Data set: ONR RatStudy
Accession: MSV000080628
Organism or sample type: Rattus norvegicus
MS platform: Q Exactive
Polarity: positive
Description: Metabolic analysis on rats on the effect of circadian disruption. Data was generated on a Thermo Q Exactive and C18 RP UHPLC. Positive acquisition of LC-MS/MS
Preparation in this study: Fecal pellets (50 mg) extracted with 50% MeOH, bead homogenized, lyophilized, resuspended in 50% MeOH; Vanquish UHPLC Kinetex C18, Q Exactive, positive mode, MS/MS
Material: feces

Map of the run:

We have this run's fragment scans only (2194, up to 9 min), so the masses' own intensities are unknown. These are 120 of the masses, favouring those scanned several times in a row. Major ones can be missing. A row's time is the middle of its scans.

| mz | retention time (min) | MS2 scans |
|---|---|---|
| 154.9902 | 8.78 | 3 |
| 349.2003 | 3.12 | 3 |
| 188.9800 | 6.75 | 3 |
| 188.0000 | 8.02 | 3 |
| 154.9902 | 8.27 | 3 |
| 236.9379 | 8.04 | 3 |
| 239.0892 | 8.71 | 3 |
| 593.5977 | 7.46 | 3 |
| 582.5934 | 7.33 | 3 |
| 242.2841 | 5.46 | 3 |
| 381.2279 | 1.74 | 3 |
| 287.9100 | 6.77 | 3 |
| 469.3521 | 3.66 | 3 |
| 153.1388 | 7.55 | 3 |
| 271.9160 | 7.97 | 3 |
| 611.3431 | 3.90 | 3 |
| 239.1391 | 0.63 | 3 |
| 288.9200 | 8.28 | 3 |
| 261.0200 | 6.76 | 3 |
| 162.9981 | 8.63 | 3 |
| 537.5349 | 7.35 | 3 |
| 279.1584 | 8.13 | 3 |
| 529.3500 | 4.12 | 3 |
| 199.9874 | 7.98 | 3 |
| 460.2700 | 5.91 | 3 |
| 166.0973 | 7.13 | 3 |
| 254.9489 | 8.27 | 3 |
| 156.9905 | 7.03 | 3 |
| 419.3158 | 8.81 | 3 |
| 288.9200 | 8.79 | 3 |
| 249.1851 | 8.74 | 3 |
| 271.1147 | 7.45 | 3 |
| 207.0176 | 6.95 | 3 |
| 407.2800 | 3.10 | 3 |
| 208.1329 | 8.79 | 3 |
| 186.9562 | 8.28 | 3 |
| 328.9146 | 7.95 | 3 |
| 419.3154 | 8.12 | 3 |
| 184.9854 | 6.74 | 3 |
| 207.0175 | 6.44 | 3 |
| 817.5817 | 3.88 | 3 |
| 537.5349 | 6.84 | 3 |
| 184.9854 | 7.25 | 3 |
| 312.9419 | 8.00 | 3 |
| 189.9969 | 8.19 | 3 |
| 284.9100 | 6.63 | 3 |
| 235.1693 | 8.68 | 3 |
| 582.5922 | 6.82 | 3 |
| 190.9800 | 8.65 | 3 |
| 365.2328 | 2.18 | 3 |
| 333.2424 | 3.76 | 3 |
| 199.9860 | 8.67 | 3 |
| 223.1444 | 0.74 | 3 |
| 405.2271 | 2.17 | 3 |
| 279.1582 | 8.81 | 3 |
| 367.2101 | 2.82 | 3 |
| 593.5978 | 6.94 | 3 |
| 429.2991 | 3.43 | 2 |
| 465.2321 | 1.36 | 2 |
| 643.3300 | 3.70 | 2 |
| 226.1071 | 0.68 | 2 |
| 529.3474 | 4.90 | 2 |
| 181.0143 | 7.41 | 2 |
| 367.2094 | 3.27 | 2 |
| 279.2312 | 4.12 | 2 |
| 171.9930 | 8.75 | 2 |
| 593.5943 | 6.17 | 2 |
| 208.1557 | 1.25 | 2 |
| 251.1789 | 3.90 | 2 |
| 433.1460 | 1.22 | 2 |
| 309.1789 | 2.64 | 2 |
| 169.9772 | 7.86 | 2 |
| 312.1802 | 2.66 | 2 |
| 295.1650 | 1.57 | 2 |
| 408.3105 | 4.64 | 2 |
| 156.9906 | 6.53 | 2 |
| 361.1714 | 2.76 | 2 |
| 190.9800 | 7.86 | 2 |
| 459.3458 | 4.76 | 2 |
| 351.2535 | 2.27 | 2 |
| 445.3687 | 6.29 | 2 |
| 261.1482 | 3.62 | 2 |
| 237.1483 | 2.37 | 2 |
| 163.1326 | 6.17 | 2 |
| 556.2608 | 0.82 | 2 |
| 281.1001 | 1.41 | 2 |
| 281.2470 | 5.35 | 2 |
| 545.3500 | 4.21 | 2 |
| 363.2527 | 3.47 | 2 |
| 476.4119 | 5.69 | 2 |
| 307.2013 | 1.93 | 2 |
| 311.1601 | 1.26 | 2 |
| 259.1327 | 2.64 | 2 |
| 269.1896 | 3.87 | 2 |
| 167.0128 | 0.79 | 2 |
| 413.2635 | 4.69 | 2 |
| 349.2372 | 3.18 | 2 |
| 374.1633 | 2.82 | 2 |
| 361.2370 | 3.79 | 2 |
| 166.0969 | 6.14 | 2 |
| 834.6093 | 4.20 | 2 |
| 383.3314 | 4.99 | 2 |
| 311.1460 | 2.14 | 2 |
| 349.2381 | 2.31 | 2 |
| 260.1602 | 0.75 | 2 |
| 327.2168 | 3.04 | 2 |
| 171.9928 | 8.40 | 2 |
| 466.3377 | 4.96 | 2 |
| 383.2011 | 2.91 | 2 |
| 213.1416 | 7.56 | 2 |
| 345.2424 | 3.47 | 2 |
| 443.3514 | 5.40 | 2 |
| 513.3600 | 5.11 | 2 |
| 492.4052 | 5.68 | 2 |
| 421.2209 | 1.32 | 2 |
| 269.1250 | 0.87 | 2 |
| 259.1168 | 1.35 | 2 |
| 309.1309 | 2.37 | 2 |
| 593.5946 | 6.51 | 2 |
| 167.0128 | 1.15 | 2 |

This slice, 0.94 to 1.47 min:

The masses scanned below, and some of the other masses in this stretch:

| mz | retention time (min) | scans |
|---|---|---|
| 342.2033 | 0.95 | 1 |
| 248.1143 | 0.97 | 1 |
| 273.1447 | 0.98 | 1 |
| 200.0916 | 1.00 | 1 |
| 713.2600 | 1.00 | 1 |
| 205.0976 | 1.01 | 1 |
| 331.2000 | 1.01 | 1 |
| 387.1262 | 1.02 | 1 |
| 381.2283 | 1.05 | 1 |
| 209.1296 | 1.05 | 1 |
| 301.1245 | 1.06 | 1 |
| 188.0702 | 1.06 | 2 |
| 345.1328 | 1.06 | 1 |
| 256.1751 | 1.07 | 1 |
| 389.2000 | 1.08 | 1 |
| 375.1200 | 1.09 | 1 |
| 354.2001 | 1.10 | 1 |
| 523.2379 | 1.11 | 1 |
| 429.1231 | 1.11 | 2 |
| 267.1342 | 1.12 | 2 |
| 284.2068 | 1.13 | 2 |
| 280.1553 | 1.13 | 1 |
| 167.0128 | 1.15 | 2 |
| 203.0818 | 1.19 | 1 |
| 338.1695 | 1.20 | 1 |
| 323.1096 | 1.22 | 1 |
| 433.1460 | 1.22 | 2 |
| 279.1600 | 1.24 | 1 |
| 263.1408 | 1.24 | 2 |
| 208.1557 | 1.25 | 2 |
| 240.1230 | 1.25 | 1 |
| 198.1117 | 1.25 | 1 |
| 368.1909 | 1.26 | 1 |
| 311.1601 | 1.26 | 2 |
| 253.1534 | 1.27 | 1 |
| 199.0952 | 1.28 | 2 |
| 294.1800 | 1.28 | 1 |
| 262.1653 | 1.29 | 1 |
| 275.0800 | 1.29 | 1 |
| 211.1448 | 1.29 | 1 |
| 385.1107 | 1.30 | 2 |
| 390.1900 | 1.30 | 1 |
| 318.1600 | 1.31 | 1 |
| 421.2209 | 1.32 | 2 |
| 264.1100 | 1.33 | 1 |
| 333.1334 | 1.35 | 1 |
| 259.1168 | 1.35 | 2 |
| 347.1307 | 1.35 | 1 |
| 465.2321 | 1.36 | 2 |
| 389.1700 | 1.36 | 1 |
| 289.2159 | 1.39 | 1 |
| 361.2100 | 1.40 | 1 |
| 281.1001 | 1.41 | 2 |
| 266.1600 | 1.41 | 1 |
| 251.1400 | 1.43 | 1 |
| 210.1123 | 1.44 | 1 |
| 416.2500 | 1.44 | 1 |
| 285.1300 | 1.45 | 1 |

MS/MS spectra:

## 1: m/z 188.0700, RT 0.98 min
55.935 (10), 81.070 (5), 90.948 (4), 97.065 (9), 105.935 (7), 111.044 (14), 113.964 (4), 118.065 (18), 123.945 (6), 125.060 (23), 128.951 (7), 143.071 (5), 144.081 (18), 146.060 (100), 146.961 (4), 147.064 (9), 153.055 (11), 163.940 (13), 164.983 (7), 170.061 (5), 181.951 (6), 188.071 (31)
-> Composition C11H10NO2+; not identified further. Confidence 0.99.
Assigned peaks:
- m/z 111.044 C6H7O2+
- m/z 118.065 C8H8N+
- m/z 144.081 C10H10N+
- m/z 146.060 C9H8NO+
- m/z 170.061 C11H8NO+
- m/z 188.071 C11H10NO2+ (precursor)

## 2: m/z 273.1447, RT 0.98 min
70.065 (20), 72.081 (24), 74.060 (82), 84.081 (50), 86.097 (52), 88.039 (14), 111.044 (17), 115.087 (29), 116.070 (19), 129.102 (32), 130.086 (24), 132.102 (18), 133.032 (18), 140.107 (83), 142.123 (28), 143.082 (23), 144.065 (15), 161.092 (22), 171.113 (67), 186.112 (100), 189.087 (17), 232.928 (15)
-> C12H21N2O5+; most likely C12H20N2O5 as [M+H]+. No structure assigned. Confidence 0.93. Class: Carboxylic acids and derivatives.
Assigned peaks:
- m/z 70.065 C4H8N+
- m/z 72.081 C4H10N+
- m/z 74.060 C3H8NO+
- m/z 84.081 C5H10N+
- m/z 86.097 C5H12N+
- m/z 88.039 C3H6NO2+
- m/z 111.044 C6H7O2+
- m/z 115.087 C5H11N2O+
- m/z 116.070 C5H10NO2+
- m/z 129.102 C6H13N2O+
- m/z 130.086 C6H12NO2+
- m/z 132.102 C6H14NO2+
- m/z 140.107 C8H14NO+
- m/z 142.123 C8H16NO+
- m/z 143.082 C6H11N2O2+
- m/z 144.065 C6H10NO3+
- m/z 161.092 C6H13N2O3+
- m/z 171.113 C8H15N2O2+
- m/z 186.112 C9H16NO3+
- m/z 189.087 C7H13N2O4+

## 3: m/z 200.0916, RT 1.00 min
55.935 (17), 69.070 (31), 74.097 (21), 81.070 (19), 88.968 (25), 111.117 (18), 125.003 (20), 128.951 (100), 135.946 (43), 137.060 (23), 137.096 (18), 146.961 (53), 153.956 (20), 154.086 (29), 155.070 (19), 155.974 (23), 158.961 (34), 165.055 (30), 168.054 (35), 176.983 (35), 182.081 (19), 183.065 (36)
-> Best ion formula, uncertain: C9H14NO4+. Much of the strong signal is not assigned to this ion.

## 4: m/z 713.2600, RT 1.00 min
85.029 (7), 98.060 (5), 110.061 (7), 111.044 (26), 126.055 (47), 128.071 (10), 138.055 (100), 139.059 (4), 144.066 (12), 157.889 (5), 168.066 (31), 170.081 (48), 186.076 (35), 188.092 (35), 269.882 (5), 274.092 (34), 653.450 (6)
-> Best ion formula, uncertain: C28H45N2O19+. Confidence 0.77. Class: Organooxygen compounds.
Assigned peaks:
- m/z 85.029 C4H5O2+
- m/z 98.060 C5H8NO+
- m/z 110.061 C6H8NO+
- m/z 111.044 C6H7O2+
- m/z 126.055 C6H8NO2+
- m/z 128.071 C6H10NO2+
- m/z 138.055 C7H8NO2+
- m/z 144.066 C6H10NO3+
- m/z 168.066 C8H10NO3+
- m/z 170.081 C8H12NO3+
- m/z 186.076 C8H12NO4+
- m/z 188.092 C8H14NO4+
- m/z 274.092 C11H16NO7+

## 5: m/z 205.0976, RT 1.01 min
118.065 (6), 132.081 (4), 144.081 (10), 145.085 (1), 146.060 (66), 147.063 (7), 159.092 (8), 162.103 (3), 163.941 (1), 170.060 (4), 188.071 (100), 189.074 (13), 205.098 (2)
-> [M+H]+ of Tryptophan (C11H12N2O2); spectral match. NC(Cc1c[nH]c2ccccc12)C(=O)O Alternative with the same formula: O=C(O)CNCc1c[nH]c2ccccc12. Compound class: Indoles and derivatives.
Assigned peaks:
- m/z 118.065 C8H8N+
- m/z 132.081 C9H10N+
- m/z 144.081 C10H10N+
- m/z 146.060 C9H8NO+
- m/z 159.092 C10H11N2+
- m/z 170.060 C11H8NO+
- m/z 188.071 C11H10NO2+
- m/z 205.098 C11H13N2O2+ (precursor)

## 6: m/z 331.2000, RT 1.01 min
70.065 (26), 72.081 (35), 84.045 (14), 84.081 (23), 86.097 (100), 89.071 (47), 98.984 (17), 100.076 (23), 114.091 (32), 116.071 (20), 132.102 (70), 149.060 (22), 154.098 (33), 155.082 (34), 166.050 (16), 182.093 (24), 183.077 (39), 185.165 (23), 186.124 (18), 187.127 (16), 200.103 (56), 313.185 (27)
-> C14H27N4O5+; most likely C14H26N4O5 as [M+H]+. No structure assigned. Confidence 0.97.
Assigned peaks:
- m/z 70.065 C4H8N+
- m/z 72.081 C4H10N+
- m/z 84.045 C4H6NO+
- m/z 84.081 C5H10N+
- m/z 86.097 C5H12N+
- m/z 89.071 C3H9N2O+
- m/z 100.076 C5H10NO+
- m/z 114.091 C6H12NO+
- m/z 116.071 C5H10NO2+
- m/z 132.102 C6H14NO2+
- m/z 149.060 C9H9O2+
- m/z 154.098 C7H12N3O+
- m/z 155.082 C7H11N2O2+
- m/z 166.050 C8H8NO3+
- m/z 182.093 C8H12N3O2+
- m/z 183.077 C8H11N2O3+
- m/z 185.165 C10H21N2O+
- m/z 186.124 C8H16N3O2+
- m/z 200.103 C8H14N3O3+
- m/z 313.185 C14H25N4O4+

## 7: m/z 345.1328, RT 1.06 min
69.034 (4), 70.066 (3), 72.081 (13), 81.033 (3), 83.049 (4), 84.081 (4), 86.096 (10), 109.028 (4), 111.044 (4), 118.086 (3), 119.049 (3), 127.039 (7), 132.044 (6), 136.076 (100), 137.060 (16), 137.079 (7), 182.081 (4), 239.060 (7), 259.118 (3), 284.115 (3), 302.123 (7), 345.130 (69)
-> Small ions: 86.096 C5H12N+, 72.081 C4H10N+.

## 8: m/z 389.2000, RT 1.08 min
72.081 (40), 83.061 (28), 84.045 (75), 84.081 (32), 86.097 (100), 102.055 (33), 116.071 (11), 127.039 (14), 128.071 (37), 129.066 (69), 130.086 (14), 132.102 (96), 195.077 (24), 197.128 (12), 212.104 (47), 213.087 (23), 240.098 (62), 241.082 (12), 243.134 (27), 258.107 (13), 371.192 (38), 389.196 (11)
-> C16H29N4O7+; most likely C16H28N4O7 as [M+H]+. No structure assigned. Confidence 0.97. Class: Carboxylic acids and derivatives.
Candidates for C16H28N4O7 [M+H]+, with the chance of each:
- Gln-Glu-Leu, CC(C)CC(NC(=O)C(CCC(=O)O)NC(=O)C(N)CCC(N)=O)C(=O)O, p=0.34
- Gln-Glu-Ile, CCC(C)C(NC(=O)C(CCC(=O)O)NC(=O)C(N)CCC(N)=O)C(=O)O, p=0.09
- Glu-Gln-Leu, CC(C)CC(NC(=O)C(CCC(N)=O)NC(=O)C(N)CCC(=O)O)C(=O)O, p=0.08
- other, p=0.49
Assigned peaks:
- m/z 72.081 C4H10N+
- m/z 83.061 C4H7N2+
- m/z 84.045 C4H6NO+
- m/z 84.081 C5H10N+
- m/z 86.097 C5H12N+
- m/z 102.055 C4H8NO2+
- m/z 116.071 C5H10NO2+
- m/z 127.039 C6H7O3+
- m/z 128.071 C6H10NO2+
- m/z 129.066 C5H9N2O2+
- m/z 130.086 C6H12NO2+
- m/z 132.102 C6H14NO2+
- m/z 195.077 C9H11N2O3+
- m/z 197.128 C10H17N2O2+
- m/z 212.104 C9H14N3O3+
- m/z 213.087 C9H13N2O4+
- m/z 240.098 C10H14N3O4+
- m/z 241.082 C10H13N2O5+
- m/z 243.134 C11H19N2O4+
- m/z 258.107 C10H16N3O5+
- m/z 371.192 C16H27N4O6+

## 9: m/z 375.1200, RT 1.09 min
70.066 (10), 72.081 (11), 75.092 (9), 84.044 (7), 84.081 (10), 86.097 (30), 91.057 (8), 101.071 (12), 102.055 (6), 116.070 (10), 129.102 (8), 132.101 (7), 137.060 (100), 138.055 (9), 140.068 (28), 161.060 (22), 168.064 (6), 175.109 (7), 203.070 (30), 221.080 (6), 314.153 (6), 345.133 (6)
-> Small ions: 116.070 C5H10NO2+, 102.055 C4H8NO2+, 101.071 C4H9N2O+, 86.097 C5H12N+, 84.081 C5H10N+, 84.044 C4H6NO+, 75.092 C3H11N2+, 72.081 C4H10N+, 70.066 C4H8N+. Possible markers: 86.097 (leucine or isoleucine immonium).

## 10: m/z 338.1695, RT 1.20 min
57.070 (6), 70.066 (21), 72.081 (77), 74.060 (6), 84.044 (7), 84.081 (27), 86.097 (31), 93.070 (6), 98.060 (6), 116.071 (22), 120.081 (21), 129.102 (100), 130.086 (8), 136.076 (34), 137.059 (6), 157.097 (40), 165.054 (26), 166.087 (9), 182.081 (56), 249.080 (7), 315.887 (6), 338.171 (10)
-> C16H24N3O5+; most likely C16H23N3O5 as [M+H]+. No structure assigned. Confidence 0.96.
Candidates for C16H23N3O5 [M+H]+, with the chance of each:
- Gly-Val-Tyr, CC(C)C(NC(=O)CN)C(=O)NC(Cc1ccc(O)cc1)C(=O)O, p=0.19
- Val-Gly-Tyr, CC(C)C(N)C(=O)NCC(=O)NC(Cc1ccc(O)cc1)C(=O)O, p=0.04
- other, p=0.77
Assigned peaks:
- m/z 57.070 C4H9+
- m/z 70.066 C4H8N+
- m/z 72.081 C4H10N+
- m/z 74.060 C3H8NO+
- m/z 84.044 C4H6NO+
- m/z 84.081 C5H10N+
- m/z 86.097 C5H12N+
- m/z 93.070 C7H9+
- m/z 98.060 C5H8NO+
- m/z 116.071 C5H10NO2+
- m/z 120.081 C8H10N+
- m/z 129.102 C6H13N2O+
- m/z 130.086 C6H12NO2+
- m/z 136.076 C8H10NO+
- m/z 137.059 C8H9O2+
- m/z 157.097 C7H13N2O2+
- m/z 165.054 C9H9O3+
- m/z 166.087 C9H12NO2+
- m/z 182.081 C9H12NO3+
- m/z 338.171 C16H24N3O5+ (precursor)

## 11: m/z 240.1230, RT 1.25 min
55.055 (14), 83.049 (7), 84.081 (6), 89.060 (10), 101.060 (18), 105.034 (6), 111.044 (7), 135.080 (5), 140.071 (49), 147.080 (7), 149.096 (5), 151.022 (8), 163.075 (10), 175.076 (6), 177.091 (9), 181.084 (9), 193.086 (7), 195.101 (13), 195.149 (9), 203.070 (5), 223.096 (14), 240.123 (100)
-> C12H18NO4+; most likely C12H17NO4 as [M+H]+. No structure assigned. Confidence 0.92.
Assigned peaks:
- m/z 55.055 C4H7+
- m/z 83.049 C5H7O+
- m/z 84.081 C5H10N+
- m/z 89.060 C4H9O2+
- m/z 101.060 C5H9O2+
- m/z 105.034 C7H5O+
- m/z 111.044 C6H7O2+
- m/z 135.080 C9H11O+
- m/z 140.071 C7H10NO2+
- m/z 147.080 C10H11O+
- m/z 149.096 C10H13O+
- m/z 163.075 C10H11O2+
- m/z 175.076 C11H11O2+
- m/z 177.091 C11H13O2+
- m/z 193.086 C11H13O3+
- m/z 195.101 C11H15O3+
- m/z 223.096 C12H15O4+
- m/z 240.123 C12H18NO4+ (precursor)

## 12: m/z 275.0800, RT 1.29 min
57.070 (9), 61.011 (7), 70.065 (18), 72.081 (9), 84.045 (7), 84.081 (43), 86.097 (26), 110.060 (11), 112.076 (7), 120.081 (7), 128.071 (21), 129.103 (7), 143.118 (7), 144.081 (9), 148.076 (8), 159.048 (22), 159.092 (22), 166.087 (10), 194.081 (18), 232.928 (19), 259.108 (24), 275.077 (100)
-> Small ions: 144.081 C10H10N+, 129.103 C6H13N2O+, 120.081 C8H10N+, 112.076 C6H10NO+, 86.097 C5H12N+, 84.081 C5H10N+, 84.045 C4H6NO+, 72.081 C4H10N+, 70.065 C4H8N+, 57.070 C4H9+. Possible markers: 120.081 (phenylalanine immonium), 86.097 (leucine or isoleucine immonium), 84.081 (lysine or pipecolate immonium).

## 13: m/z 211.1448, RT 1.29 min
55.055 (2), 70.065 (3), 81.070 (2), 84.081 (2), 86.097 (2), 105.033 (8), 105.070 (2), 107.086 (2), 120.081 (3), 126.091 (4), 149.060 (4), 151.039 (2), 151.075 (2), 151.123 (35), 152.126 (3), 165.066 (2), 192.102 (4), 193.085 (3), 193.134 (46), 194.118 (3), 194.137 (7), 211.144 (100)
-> Best ion formula, uncertain: C11H19N2O2+. This scan alone may not settle the call. Confidence 0.72.
Assigned peaks:
- m/z 55.055 C4H7+
- m/z 70.065 C4H8N+
- m/z 81.070 C6H9+
- m/z 84.081 C5H10N+
- m/z 86.097 C5H12N+
- m/z 105.033 C7H5O+
- m/z 105.070 C8H9+
- m/z 107.086 C8H11+
- m/z 120.081 C8H10N+
- m/z 126.091 C7H12NO+
- m/z 151.075 C9H11O2+
- m/z 151.123 C9H15N2+
- m/z 193.134 C11H17N2O+
- m/z 194.118 C11H16NO2+
- m/z 211.144 C11H19N2O2+ (precursor)

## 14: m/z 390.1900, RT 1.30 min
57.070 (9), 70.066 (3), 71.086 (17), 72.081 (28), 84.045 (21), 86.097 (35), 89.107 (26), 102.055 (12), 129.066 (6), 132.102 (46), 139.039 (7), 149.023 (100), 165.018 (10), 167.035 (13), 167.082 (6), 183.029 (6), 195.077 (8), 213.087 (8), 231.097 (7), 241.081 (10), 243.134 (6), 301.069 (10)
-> Tentatively Glu-Glu-Ile, CCC(C)C(NC(=O)C(CCC(=O)O)NC(=O)C(N)CCC(=O)O)C(=O)O or a related isomer (C16H27N3O8, [M+H]+). Confidence 0.51. Class: Polypeptides.
Assigned peaks:
- m/z 57.070 C4H9+
- m/z 71.086 C5H11+
- m/z 72.081 C4H10N+
- m/z 84.045 C4H6NO+
- m/z 86.097 C5H12N+
- m/z 89.107 C4H13N2+
- m/z 102.055 C4H8NO2+
- m/z 129.066 C5H9N2O2+
- m/z 132.102 C6H14NO2+
- m/z 139.039 C7H7O3+
- m/z 149.023 C8H5O3+
- m/z 165.018 C8H5O4+
- m/z 167.035 C8H7O4+
- m/z 167.082 C8H11N2O2+
- m/z 183.029 C8H7O5+
- m/z 195.077 C9H11N2O3+
- m/z 213.087 C9H13N2O4+
- m/z 231.097 C9H15N2O5+
- m/z 241.081 C10H13N2O5+
- m/z 243.134 C11H19N2O4+

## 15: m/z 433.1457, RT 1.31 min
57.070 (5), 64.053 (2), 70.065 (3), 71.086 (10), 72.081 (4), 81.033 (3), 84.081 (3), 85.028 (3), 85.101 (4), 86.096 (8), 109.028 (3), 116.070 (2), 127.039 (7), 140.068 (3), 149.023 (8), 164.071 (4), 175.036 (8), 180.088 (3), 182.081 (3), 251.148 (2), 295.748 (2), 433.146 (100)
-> Ranked ion formulas (unconfirmed): C17H25N2O11+, score 0.34. Small ions: 116.070 C5H10NO2+, 86.096 C5H12N+, 85.101 C6H13+, 85.028 C4H5O2+, 84.081 C5H10N+, 72.081 C4H10N+, 71.086 C5H11+, 70.065 C4H8N+, 57.070 C4H9+. Possible markers: 86.096 (leucine or isoleucine immonium), 84.081 (lysine or pipecolate immonium), 70.065 (proline immonium).

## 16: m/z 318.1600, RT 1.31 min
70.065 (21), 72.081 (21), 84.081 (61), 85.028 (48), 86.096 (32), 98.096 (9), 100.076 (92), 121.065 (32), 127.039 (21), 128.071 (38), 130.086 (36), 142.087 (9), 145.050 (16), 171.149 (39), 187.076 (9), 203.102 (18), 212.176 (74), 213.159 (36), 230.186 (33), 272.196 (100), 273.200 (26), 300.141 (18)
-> Small ions: 98.096 C6H12N+, 86.096 C5H12N+, 85.028 C4H5O2+, 84.081 C5H10N+, 72.081 C4H10N+, 70.065 C4H8N+. Possible markers: 86.096 (leucine or isoleucine immonium), 84.081 (lysine or pipecolate immonium), 70.065 (proline immonium).

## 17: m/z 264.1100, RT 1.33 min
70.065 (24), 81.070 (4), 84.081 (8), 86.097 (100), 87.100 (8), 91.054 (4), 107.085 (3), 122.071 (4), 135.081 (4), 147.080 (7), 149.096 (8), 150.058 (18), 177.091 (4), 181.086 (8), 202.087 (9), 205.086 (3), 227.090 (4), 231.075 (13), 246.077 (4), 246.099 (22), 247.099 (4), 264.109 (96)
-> Best ion formula, uncertain: C11H14N5O3+. This scan alone may not settle the call.

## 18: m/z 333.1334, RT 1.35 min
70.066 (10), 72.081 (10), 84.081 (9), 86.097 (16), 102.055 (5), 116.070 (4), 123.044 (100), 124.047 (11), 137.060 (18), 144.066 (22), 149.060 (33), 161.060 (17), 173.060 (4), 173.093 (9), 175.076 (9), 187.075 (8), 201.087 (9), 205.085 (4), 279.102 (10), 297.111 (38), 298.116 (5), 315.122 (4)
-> Ranked ion formulas (unconfirmed): C10H27N2O6P2+, score 0.19. Precursor loses 2 H2O to 297.111, 3 H2O to 279.102. Small ions: 144.066 C6H10NO3+, 86.097 C5H12N+, 84.081 C5H10N+, 72.081 C4H10N+, 70.066 C4H8N+. Possible markers: 86.097 (leucine or isoleucine immonium).

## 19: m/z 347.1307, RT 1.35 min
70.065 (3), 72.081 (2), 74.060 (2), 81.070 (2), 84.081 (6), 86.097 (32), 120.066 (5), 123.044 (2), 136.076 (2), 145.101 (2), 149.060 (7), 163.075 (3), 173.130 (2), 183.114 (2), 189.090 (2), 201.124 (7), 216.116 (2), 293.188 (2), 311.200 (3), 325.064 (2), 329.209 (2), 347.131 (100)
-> Small ions: 145.101 C11H13+, 120.066 C4H10NO3+, 86.097 C5H12N+, 84.081 C5H10N+, 81.070 C6H9+, 74.060 C3H8NO+, 72.081 C4H10N+, 70.065 C4H8N+. Possible markers: 86.097 (leucine or isoleucine immonium), 84.081 (lysine or pipecolate immonium).

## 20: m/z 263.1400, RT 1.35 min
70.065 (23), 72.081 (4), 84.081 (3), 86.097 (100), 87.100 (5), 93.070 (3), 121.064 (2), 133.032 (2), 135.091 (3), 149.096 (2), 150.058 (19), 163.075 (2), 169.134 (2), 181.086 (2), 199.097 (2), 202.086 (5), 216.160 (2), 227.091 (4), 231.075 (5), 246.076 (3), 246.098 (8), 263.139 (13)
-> Likely Leu-met, CSCCC(NC(=O)C(N)CC(C)C)C(=O)O or a close isomer (C11H22N2O3S, [M+H]+). Confidence 0.72. Class: Carboxylic acids and derivatives.
Candidates for C11H22N2O3S [M+H]+, with the chance of each:
- Leu-met, CSCCC(NC(=O)C(N)CC(C)C)C(=O)O, p=0.18
- H-Ile-Met-OH, CCC(C)C(N)C(=O)NC(CCSC)C(=O)O, p=0.10
- other, p=0.72
Assigned peaks:
- m/z 70.065 C4H8N+
- m/z 86.097 C5H12N+
- m/z 150.058 C5H12NO2S+
- m/z 263.139 C11H23N2O3S+ (precursor)

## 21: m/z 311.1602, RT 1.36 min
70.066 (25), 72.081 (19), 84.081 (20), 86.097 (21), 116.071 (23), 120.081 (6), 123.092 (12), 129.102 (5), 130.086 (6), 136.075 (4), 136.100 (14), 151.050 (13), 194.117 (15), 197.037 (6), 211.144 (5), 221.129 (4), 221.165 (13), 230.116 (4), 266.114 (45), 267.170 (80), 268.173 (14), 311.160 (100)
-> Best ion formula, uncertain: C15H23N2O5+. This scan alone may not settle the call. Confidence 0.72.
Assigned peaks:
- m/z 70.066 C4H8N+
- m/z 72.081 C4H10N+
- m/z 84.081 C5H10N+
- m/z 86.097 C5H12N+
- m/z 116.071 C5H10NO2+
- m/z 120.081 C8H10N+
- m/z 123.092 C7H11N2+
- m/z 129.102 C6H13N2O+
- m/z 130.086 C6H12NO2+
- m/z 136.075 C8H10NO+
- m/z 136.100 C8H12N2+•
- m/z 151.050 C7H7N2O2+
- m/z 194.117 C11H16NO2+
- m/z 211.144 C11H19N2O2+
- m/z 221.129 C12H17N2O2+
- m/z 221.165 C13H21N2O+
- m/z 230.116 C14H16NO2+
- m/z 266.114 C14H18O5+•
- m/z 267.170 C14H23N2O3+
- m/z 311.160 C15H23N2O5+ (precursor)

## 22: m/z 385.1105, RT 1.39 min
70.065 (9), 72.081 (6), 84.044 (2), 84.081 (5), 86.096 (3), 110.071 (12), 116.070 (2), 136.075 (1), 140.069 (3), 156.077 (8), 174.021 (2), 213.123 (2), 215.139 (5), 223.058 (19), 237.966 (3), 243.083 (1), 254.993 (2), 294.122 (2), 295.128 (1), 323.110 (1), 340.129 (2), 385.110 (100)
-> Precursor loses C6H10O5 to 223.058. Small ions: 116.070 C5H10NO2+, 86.096 C5H12N+, 84.081 C5H10N+, 84.044 C4H6NO+, 72.081 C4H10N+, 70.065 C4H8N+. Possible markers: 84.081 (lysine or pipecolate immonium), 70.065 (proline immonium).

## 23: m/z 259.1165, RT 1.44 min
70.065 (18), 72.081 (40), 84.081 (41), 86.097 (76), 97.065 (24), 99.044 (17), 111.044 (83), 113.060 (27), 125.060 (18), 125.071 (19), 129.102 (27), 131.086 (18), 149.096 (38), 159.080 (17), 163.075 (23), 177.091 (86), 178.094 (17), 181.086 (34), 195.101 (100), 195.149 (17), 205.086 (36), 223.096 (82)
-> Precursor loses 2 H2O to 223.096, 3 H2O to 205.086, CH2O2 + H2O to 195.101, C6H10O4 to 113.060. Small ions: 131.086 C10H11+, 86.097 C5H12N+, 84.081 C5H10N+, 72.081 C4H10N+, 70.065 C4H8N+. Possible markers: 86.097 (leucine or isoleucine immonium), 84.081 (lysine or pipecolate immonium), 70.065 (proline immonium).

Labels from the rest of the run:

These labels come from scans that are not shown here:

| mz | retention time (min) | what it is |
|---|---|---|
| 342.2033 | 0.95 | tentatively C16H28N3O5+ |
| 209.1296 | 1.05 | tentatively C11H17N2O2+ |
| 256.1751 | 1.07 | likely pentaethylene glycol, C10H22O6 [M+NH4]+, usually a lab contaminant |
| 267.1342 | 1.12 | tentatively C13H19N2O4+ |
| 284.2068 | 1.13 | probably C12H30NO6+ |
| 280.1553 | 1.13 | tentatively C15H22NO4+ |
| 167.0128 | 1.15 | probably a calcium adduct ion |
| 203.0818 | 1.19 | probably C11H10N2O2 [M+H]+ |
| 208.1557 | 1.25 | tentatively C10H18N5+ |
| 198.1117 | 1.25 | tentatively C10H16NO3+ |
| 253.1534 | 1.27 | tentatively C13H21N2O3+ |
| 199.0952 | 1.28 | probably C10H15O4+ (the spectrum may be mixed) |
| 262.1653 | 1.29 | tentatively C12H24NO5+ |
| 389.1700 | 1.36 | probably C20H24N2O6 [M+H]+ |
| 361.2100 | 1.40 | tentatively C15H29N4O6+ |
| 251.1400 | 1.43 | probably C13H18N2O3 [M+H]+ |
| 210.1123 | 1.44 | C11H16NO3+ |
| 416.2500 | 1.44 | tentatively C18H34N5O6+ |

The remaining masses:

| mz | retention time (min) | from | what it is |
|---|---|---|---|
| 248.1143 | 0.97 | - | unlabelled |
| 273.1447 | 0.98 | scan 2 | probably C12H20N2O5 [M+H]+ |
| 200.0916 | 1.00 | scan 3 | tentatively C9H14NO4+ (the spectrum may be mixed) |
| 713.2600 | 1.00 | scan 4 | tentatively C28H45N2O19+ |
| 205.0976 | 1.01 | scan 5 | putatively Tryptophan or an isomer, C11H12N2O2 [M+H]+ |
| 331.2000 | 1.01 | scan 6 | probably C14H26N4O5 [M+H]+ |
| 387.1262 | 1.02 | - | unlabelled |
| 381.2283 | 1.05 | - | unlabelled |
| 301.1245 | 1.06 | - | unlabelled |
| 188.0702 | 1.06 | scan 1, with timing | probably [M+H-NH3]+ of the molecule that gives 205.0976 (putatively Tryptophan or an isomer) |
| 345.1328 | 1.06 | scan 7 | unlabelled |
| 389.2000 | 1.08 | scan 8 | probably C16H28N4O7 [M+H]+ |
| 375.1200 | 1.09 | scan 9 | unlabelled |
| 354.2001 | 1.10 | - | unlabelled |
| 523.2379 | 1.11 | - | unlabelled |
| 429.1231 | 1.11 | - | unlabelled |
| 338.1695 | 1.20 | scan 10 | probably C16H23N3O5 [M+H]+ |
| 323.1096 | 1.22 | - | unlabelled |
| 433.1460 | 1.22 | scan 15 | unlabelled |
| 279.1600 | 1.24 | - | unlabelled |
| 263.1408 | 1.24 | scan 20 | likely Leu-met or an isomer, C11H22N2O3S [M+H]+ |
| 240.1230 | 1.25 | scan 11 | probably C12H17NO4 [M+H]+ |
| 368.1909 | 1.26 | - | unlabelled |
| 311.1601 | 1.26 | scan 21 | tentatively C15H23N2O5+ |
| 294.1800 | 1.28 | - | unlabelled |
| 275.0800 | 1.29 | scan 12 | unlabelled |
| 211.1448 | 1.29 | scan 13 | tentatively C11H19N2O2+ |
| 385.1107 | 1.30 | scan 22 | unlabelled |
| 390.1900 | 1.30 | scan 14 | tentatively Glu-Glu-Ile or an isomer, C16H27N3O8 [M+H]+ |
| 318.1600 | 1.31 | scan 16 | unlabelled |
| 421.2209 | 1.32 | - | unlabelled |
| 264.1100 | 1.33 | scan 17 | tentatively C11H14N5O3+ |
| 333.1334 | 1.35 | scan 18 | unlabelled |
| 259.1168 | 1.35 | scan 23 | unlabelled |
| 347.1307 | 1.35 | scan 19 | unlabelled |
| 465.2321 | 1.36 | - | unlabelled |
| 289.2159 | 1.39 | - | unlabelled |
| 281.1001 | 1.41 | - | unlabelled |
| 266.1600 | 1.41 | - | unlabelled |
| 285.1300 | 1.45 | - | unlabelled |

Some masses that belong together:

- At 1.01 min, 2 masses probably come from one molecule, putatively Tryptophan or an isomer (C11H12N2O2): 205.0976 [M+H]+ and 188.0702 [M+H-NH3]+.